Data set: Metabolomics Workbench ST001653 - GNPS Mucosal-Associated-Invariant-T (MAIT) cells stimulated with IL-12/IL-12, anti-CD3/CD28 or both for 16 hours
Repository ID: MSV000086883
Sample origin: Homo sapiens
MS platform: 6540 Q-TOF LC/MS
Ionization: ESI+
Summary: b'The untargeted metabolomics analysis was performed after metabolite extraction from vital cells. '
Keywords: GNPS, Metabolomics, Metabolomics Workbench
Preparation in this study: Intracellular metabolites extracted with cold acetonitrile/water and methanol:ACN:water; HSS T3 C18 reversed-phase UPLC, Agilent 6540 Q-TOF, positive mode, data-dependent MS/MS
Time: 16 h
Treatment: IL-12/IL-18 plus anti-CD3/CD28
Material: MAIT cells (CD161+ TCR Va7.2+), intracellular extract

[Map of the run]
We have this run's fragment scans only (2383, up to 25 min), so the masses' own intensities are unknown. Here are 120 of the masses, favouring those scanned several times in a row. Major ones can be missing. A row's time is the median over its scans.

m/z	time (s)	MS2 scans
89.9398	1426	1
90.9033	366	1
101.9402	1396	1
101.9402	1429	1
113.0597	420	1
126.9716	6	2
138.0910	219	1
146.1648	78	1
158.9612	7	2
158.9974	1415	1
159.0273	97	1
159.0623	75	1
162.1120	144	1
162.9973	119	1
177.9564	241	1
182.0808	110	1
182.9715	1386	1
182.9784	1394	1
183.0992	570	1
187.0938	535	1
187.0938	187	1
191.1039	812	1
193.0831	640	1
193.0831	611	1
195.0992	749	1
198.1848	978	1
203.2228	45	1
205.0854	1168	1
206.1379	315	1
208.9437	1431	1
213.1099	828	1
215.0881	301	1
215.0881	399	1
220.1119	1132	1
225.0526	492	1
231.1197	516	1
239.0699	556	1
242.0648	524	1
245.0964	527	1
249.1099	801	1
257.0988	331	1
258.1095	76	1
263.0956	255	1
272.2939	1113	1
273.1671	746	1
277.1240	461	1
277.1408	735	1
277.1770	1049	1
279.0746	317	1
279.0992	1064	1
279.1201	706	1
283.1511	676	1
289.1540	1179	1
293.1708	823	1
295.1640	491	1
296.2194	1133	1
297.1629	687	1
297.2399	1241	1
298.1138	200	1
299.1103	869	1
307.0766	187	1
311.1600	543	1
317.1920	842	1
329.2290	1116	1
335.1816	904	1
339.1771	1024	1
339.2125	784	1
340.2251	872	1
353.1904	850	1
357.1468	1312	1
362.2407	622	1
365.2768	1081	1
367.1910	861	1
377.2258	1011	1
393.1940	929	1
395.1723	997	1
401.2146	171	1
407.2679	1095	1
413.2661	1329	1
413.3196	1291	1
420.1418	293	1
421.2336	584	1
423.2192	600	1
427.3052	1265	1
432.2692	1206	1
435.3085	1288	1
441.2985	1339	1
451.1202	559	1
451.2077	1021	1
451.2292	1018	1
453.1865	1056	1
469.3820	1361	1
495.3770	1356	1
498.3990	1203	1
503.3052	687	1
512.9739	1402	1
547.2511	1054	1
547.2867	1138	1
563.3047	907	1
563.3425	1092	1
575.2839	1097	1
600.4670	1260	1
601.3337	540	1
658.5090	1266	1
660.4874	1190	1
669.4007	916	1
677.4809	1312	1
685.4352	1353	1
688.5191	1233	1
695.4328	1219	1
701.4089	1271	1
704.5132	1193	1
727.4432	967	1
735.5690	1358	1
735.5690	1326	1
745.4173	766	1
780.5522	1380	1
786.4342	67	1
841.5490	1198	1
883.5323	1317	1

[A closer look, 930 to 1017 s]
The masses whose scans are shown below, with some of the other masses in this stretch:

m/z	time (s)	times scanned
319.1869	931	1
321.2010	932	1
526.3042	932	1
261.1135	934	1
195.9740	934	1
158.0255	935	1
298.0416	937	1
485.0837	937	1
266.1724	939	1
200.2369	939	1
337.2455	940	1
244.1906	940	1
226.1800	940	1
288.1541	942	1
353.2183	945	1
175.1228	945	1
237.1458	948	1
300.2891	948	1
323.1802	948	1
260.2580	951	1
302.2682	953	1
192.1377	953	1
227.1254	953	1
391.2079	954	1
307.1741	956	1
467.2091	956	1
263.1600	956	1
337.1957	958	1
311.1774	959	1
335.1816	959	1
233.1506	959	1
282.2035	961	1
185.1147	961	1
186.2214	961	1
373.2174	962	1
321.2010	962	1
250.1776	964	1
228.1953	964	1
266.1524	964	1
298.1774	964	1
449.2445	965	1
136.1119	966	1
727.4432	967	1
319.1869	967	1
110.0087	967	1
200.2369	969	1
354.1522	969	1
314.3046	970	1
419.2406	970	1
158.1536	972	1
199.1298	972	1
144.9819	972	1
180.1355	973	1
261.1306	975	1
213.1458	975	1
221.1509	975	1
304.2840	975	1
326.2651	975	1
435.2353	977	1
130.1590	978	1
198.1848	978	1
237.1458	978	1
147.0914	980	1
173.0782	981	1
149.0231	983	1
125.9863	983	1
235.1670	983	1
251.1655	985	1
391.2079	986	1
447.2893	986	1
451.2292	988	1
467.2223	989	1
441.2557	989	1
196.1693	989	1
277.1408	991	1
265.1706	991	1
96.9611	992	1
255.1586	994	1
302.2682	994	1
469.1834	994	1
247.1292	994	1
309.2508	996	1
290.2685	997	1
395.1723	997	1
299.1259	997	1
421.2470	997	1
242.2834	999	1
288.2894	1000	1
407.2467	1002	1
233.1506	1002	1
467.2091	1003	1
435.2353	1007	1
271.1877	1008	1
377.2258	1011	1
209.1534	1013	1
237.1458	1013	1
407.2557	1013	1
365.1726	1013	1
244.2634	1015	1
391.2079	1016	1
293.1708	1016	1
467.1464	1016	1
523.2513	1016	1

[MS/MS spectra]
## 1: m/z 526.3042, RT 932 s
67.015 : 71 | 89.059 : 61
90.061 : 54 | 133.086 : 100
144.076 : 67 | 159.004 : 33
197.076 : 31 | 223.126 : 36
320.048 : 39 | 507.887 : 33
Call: Fragments with one fitting formula: 144.076 C5H10N3O2+, 133.086 C6H13O3+, 89.059 C4H9O2+. Often a marker: 133.086 (polyethylene glycol unit), 89.059 (polyethylene glycol unit); isomers are possible. No formula scored well. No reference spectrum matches.

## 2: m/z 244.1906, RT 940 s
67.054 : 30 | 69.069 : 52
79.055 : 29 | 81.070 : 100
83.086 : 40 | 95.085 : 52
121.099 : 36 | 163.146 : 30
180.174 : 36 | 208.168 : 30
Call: Ion formula C13H26NO3+; adduct and structure open.
Assigned peaks: 180.174 C12H22N+ (CH2O2 + H2O lost) | 95.085 C7H11+ | 83.086 C6H11+ | 81.070 C6H9+ | 79.055 C6H7+ | 69.069 C5H9+ | 67.054 C5H7+

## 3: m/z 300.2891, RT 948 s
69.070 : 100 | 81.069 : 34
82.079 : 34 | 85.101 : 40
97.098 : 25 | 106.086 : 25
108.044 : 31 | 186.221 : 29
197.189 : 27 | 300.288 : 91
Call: Ion formula C18H38NO2+; adduct and structure open.
Assigned peaks: 300.288 C18H38NO2+ precursor | 197.189 C13H25O+ | 186.221 C12H28N+ | 106.086 C4H12NO2+ | 85.101 C6H13+ | 81.069 C6H9+ | 69.070 C5H9+

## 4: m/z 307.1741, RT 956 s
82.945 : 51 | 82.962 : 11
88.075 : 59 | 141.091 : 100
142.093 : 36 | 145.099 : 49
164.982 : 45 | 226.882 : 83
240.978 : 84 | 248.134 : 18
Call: Fragments with one fitting formula: 141.091 C8H13O2+, 88.075 C4H10NO+. No formula scored well. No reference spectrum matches.

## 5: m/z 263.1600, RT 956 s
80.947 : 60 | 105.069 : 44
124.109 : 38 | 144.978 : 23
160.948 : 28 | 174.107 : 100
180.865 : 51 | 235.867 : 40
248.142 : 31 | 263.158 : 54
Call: No formula scored well. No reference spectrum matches.

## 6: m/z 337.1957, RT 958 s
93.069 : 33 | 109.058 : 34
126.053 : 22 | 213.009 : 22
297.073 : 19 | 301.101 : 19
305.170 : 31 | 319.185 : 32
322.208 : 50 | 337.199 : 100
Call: Neutral losses: H2O to 319.185, CH4O to 305.170. No formula scored well. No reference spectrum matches.

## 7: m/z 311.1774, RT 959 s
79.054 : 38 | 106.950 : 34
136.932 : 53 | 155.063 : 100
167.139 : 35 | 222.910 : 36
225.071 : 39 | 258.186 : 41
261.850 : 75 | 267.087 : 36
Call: Fragments with one fitting formula: 79.054 C6H7+. No formula scored well. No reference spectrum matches.

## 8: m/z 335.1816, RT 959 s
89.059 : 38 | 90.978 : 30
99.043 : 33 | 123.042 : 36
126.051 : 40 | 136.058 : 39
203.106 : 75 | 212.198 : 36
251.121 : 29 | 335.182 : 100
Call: Fragments with one fitting formula: 89.059 C4H9O2+. Often a marker: 89.059 (polyethylene glycol unit); isomers are possible. No formula scored well. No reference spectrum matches.

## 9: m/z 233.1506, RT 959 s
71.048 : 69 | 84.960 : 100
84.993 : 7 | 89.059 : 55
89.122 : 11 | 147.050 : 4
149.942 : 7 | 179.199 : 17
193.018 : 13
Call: Ion formula probably C13H22NaO2+. This ion alone may not settle the call.

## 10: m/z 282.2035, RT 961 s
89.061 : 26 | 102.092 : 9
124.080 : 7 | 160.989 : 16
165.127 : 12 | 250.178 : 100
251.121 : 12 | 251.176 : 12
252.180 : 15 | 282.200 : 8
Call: Neutral losses: CH4O to 250.178. Fragments with one fitting formula: 102.092 C5H12NO+. No formula scored well. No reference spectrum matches.

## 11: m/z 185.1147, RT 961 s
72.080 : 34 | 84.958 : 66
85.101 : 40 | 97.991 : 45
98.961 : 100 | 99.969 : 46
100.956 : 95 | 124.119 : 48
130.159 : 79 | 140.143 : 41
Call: Fragments with one fitting formula: 85.101 C6H13+. No formula scored well. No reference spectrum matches.

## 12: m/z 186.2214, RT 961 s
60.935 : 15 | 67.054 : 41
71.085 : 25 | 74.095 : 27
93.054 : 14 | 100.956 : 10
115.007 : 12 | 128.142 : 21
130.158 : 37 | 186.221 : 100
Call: Ion formula C12H28N+; adduct and structure open.

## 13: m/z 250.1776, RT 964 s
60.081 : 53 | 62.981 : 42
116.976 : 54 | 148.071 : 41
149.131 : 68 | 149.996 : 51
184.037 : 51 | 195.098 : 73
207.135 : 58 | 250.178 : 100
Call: Ion formula C13H25NNaO2+; adduct and structure open. This ion alone may not settle the call.

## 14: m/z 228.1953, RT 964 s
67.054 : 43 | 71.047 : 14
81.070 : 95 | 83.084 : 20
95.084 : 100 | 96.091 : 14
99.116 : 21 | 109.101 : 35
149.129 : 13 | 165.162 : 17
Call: Ion formula C13H26NO2+; adduct and structure open.
Assigned peaks: 109.101 C8H13+ | 99.116 C7H15+ | 95.084 C7H11+ | 81.070 C6H9+ | 67.054 C5H7+

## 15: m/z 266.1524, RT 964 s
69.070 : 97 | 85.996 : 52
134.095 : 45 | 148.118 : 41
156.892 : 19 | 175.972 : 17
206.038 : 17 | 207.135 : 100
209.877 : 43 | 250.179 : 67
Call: Ion formula probably C13H25KNO2+. This ion alone may not settle the call. Some main peaks are unassigned, so the spectrum may be mixed.

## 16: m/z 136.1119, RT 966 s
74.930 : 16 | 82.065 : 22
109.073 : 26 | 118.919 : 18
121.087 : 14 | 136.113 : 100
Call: Ion formula C9H14N+; adduct and structure open.

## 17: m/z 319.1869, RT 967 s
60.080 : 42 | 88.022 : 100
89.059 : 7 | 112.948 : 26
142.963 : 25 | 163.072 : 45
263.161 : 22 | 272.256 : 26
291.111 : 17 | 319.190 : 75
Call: Fragments with one fitting formula: 89.059 C4H9O2+, 60.080 C3H10N+. No formula scored well. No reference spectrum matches.

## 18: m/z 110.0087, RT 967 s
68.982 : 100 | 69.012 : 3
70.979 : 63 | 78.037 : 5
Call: Likely inorganic or metal-containing ion.

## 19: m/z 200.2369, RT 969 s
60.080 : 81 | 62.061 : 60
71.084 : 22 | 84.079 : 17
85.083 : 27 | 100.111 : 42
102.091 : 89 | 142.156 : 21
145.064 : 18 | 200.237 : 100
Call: Ion formula C13H30N+; adduct and structure open. This scan alone may not settle the call. Some main peaks are unassigned, so the spectrum may be mixed.

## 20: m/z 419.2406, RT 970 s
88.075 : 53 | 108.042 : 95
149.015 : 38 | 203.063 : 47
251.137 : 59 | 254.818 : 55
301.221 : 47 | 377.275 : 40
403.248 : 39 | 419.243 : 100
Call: Fragments with one fitting formula: 88.075 C4H10NO+. No formula scored well. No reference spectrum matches.

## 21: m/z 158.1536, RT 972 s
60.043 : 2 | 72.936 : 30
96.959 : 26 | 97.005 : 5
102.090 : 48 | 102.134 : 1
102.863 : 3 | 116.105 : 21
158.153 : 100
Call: Likely formula C9H19NO ([M+H]+, ion C9H20NO+).

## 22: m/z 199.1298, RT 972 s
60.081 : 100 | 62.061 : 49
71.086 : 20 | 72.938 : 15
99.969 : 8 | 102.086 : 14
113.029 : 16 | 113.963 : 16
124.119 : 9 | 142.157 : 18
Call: Fragments with one fitting formula: 71.086 C5H11+, 60.081 C3H10N+. No formula scored well. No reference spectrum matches.

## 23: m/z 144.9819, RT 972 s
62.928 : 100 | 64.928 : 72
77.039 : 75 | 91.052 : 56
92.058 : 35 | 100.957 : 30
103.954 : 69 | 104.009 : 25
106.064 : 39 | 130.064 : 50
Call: Likely inorganic or metal-containing ion.

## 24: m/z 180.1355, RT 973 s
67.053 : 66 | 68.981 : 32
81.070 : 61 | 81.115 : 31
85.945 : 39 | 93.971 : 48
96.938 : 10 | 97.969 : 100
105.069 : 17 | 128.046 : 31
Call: Appears at about the same time as scan 21, and the two masses fit one molecule, C9H19NO, as [M+H]+ there and [M+Na]+ here. So this ion is probably C9H19NNaO+.

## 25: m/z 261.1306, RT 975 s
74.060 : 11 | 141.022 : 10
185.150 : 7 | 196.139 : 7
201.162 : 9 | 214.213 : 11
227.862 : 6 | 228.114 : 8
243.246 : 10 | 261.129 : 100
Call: Fragments with one fitting formula: 74.060 C3H8NO+. No formula scored well. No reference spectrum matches.

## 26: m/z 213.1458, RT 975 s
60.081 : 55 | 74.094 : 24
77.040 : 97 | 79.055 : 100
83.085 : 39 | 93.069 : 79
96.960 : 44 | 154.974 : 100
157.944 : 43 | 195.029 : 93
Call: Fragments with one fitting formula: 60.081 C3H10N+. No formula scored well. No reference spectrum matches.

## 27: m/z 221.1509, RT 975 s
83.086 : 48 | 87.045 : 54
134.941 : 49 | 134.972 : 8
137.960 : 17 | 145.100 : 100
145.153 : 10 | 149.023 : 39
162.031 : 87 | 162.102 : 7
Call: Fragments with one fitting formula: 162.102 C9H12N3+, 145.100 C11H13+, 83.086 C6H11+. No formula scored well. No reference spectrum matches.

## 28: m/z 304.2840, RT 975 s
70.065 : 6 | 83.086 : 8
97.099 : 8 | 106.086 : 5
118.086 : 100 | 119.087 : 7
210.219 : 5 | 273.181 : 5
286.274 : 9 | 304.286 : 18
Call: Likely formula C17H37NO3 ([M+H]+, ion C17H38NO3+).
Assigned peaks: 304.286 C17H38NO3+ precursor | 286.274 C17H36NO2+ (H2O lost) | 118.086 C5H12NO2+ | 106.086 C4H12NO2+ | 83.086 C6H11+ | 70.065 C4H8N+

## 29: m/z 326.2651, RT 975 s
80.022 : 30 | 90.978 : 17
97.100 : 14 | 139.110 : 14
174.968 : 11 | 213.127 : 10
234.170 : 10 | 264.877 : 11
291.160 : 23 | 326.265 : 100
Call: Ion formula probably C17H37NNaO3+. This ion alone may not settle the call.

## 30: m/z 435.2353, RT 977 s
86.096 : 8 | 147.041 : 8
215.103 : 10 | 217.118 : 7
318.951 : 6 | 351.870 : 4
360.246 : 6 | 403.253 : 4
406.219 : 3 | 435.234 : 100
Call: Fragments with one fitting formula: 86.096 C5H12N+. Often a marker: 86.096 (leucine or isoleucine immonium); isomers are possible. No formula scored well. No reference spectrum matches.

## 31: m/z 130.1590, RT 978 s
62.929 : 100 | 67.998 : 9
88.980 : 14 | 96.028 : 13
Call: Ion formula probably C8H20N+. Some main peaks are unassigned, so the spectrum may be mixed.

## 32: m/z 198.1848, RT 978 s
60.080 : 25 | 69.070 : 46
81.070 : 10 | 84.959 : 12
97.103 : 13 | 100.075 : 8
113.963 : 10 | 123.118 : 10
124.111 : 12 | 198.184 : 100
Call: Likely formula C12H23NO ([M+H]+, ion C12H24NO+).
Assigned peaks: 198.184 C12H24NO+ precursor | 124.111 C8H14N+ (C4H10O lost) | 81.070 C6H9+ | 69.070 C5H9+ | 60.080 C3H10N+
Possible structures for C12H23NO [M+H]+ (probability): Azacyclotridecan-2-one, O=C1CCCCCCCCCCCN1 0.32 | 3-[(3,3,5-trimethylcyclohexylidene)amino]propan-1-ol, CC1CC(=NCCCO)CC(C)(C)C1 0.04 | not listed 0.64

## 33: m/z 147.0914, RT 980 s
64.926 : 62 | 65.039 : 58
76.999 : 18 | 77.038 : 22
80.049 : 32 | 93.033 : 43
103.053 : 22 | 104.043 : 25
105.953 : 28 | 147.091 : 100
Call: Likely formula C9H10N2 ([M+H]+, ion C9H11N2+).

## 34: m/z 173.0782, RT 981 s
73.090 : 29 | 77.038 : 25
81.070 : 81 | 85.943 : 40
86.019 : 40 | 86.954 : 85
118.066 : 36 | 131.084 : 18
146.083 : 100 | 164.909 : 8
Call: No formula scored well. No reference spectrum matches.

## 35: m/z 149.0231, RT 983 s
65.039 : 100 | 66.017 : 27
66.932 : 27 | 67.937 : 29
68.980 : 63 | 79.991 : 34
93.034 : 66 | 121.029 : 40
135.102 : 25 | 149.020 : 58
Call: Neutral losses: CO to 121.029. Fragments with one fitting formula: 93.034 C6H5O+. No formula scored well. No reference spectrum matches.

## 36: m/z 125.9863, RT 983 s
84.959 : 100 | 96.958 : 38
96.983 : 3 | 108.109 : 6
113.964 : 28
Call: Likely inorganic or metal-containing ion.

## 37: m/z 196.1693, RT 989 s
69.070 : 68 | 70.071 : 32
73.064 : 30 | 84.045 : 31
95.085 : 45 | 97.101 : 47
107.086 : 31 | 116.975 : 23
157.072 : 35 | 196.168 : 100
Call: Ion formula C12H22NO+; adduct and structure open.
Assigned peaks: 196.168 C12H22NO+ precursor | 107.086 C8H11+ (C4H11NO lost) | 97.101 C7H13+ (C5H9NO lost) | 95.085 C7H11+ | 84.045 C4H6NO+ | 73.064 C4H9O+ | 69.070 C5H9+

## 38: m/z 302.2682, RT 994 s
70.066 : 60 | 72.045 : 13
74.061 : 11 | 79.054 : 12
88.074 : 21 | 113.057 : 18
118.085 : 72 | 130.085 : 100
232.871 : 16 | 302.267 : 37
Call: Ion formula probably C17H36NO3+. This scan alone may not settle the call.

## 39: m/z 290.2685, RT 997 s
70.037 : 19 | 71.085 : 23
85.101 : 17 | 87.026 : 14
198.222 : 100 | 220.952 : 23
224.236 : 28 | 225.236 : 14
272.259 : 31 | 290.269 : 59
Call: Ion formula C16H36NO3+; adduct and structure open.
Assigned peaks: 290.269 C16H36NO3+ precursor | 272.259 C16H34NO2+ (H2O lost) | 224.236 C15H30N+ | 198.222 C13H28N+ (C3H8O3 lost) | 85.101 C6H13+ | 71.085 C5H11+

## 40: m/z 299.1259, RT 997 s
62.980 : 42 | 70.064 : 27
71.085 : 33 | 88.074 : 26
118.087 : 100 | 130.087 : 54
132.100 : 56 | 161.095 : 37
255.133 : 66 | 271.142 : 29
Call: Fragments with one fitting formula: 130.087 C6H12NO2+, 118.087 C5H12NO2+, 71.085 C5H11+, 70.064 C4H8N+. Often a marker: 70.064 (proline immonium); isomers are possible. No formula scored well. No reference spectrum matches.

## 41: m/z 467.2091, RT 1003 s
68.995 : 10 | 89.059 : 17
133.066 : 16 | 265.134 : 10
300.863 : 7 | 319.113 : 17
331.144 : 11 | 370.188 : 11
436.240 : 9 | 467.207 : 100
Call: Fragments with one fitting formula: 89.059 C4H9O2+. Often a marker: 89.059 (polyethylene glycol unit); isomers are possible. No formula scored well. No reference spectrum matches.

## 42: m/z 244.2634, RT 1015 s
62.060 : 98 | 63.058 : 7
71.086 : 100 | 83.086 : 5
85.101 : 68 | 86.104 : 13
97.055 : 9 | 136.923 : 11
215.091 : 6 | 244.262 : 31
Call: Likely formula C15H33NO ([M+H]+, ion C15H34NO+).
Assigned peaks: 244.262 C15H34NO+ precursor | 85.101 C6H13+ | 83.086 C6H11+ | 71.086 C5H11+ | 62.060 C2H8NO+
Possible structures for C15H33NO [M+H]+ (probability): 2-(tridecan-2-ylamino)ethanol, CCCCCCCCCCCC(C)NCCO 0.21 | 1-(tridecan-2-ylamino)ethanol, CCCCCCCCCCCC(C)NC(C)O 0.07 | not listed 0.72

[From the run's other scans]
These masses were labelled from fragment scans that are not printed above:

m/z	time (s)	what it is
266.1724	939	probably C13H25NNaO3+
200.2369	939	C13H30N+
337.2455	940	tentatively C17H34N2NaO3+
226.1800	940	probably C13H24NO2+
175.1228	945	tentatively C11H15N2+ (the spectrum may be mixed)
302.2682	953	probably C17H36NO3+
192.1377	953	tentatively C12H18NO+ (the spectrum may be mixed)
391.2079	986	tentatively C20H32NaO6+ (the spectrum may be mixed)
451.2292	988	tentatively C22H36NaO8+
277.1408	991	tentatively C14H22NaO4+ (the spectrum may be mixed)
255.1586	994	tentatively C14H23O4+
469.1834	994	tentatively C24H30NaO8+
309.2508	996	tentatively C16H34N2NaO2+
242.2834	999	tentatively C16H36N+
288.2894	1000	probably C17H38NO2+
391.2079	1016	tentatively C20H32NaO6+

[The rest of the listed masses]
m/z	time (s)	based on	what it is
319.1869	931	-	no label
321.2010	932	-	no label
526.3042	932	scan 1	no label
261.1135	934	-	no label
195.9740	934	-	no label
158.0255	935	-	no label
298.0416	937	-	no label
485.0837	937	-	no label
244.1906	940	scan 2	C13H26NO3+
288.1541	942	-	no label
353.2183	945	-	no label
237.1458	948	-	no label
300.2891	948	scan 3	C18H38NO2+
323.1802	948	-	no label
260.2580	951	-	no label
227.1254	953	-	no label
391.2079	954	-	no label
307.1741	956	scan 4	no label
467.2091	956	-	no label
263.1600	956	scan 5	no label
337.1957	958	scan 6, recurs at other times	no label (perhaps background, or a peak's tail)
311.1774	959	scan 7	no label
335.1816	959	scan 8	no label
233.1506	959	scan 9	tentatively C13H22NaO2+
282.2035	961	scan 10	no label
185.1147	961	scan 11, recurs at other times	no label (perhaps background, or a peak's tail)
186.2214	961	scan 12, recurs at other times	probably C12H28N+ (perhaps background, or a peak's tail)
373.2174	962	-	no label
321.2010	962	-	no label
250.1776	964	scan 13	probably C13H25NNaO2+
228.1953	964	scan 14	C13H26NO2+
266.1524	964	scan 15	tentatively C13H25KNO2+ (the spectrum may be mixed)
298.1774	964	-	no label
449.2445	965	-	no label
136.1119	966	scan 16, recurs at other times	probably C9H14N+ (perhaps background, or a peak's tail)
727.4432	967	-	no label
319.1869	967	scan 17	no label
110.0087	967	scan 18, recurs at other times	probably an inorganic or metal-containing ion (perhaps background, or a peak's tail)
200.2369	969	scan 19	probably C13H30N+ (the spectrum may be mixed)
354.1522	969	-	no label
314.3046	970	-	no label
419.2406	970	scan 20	no label
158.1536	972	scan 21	probably C9H19NO [M+H]+
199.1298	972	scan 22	no label
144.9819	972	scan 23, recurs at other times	probably an inorganic or metal-containing ion (perhaps background, or a peak's tail)
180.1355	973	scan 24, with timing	probably [M+Na]+ of the molecule that gives 158.1536 (C9H19NO)
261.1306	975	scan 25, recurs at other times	no label (perhaps background, or a peak's tail)
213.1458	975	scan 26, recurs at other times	no label (perhaps background, or a peak's tail)
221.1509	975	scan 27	no label
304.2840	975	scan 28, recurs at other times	probably C17H37NO3 [M+H]+ (perhaps background, or a peak's tail)
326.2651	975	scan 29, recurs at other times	tentatively C17H37NNaO3+ (perhaps background, or a peak's tail)
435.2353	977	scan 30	no label
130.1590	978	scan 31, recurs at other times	tentatively C8H20N+ (the spectrum may be mixed) (perhaps background, or a peak's tail)
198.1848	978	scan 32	probably C12H23NO [M+H]+
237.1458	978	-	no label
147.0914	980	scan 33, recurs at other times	probably C9H10N2 [M+H]+ (perhaps background, or a peak's tail)
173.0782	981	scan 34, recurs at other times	no label (perhaps background, or a peak's tail)
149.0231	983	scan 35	no label
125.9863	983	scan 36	probably an inorganic or metal-containing ion
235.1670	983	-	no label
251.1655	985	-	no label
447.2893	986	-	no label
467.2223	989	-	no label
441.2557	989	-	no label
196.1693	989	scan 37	C12H22NO+
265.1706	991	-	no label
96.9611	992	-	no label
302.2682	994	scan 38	tentatively C17H36NO3+
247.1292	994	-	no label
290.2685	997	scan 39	C16H36NO3+
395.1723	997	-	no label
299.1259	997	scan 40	no label
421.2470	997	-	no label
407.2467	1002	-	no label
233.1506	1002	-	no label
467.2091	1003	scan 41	no label
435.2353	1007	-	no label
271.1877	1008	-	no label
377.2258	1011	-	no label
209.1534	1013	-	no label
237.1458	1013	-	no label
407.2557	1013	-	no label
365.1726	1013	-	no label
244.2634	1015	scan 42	probably C15H33NO [M+H]+
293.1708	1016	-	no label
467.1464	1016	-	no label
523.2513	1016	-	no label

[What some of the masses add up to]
- At 972 s, 2 masses probably come from one molecule, C9H19NO: 158.1536 [M+H]+ and 180.1355 [M+Na]+.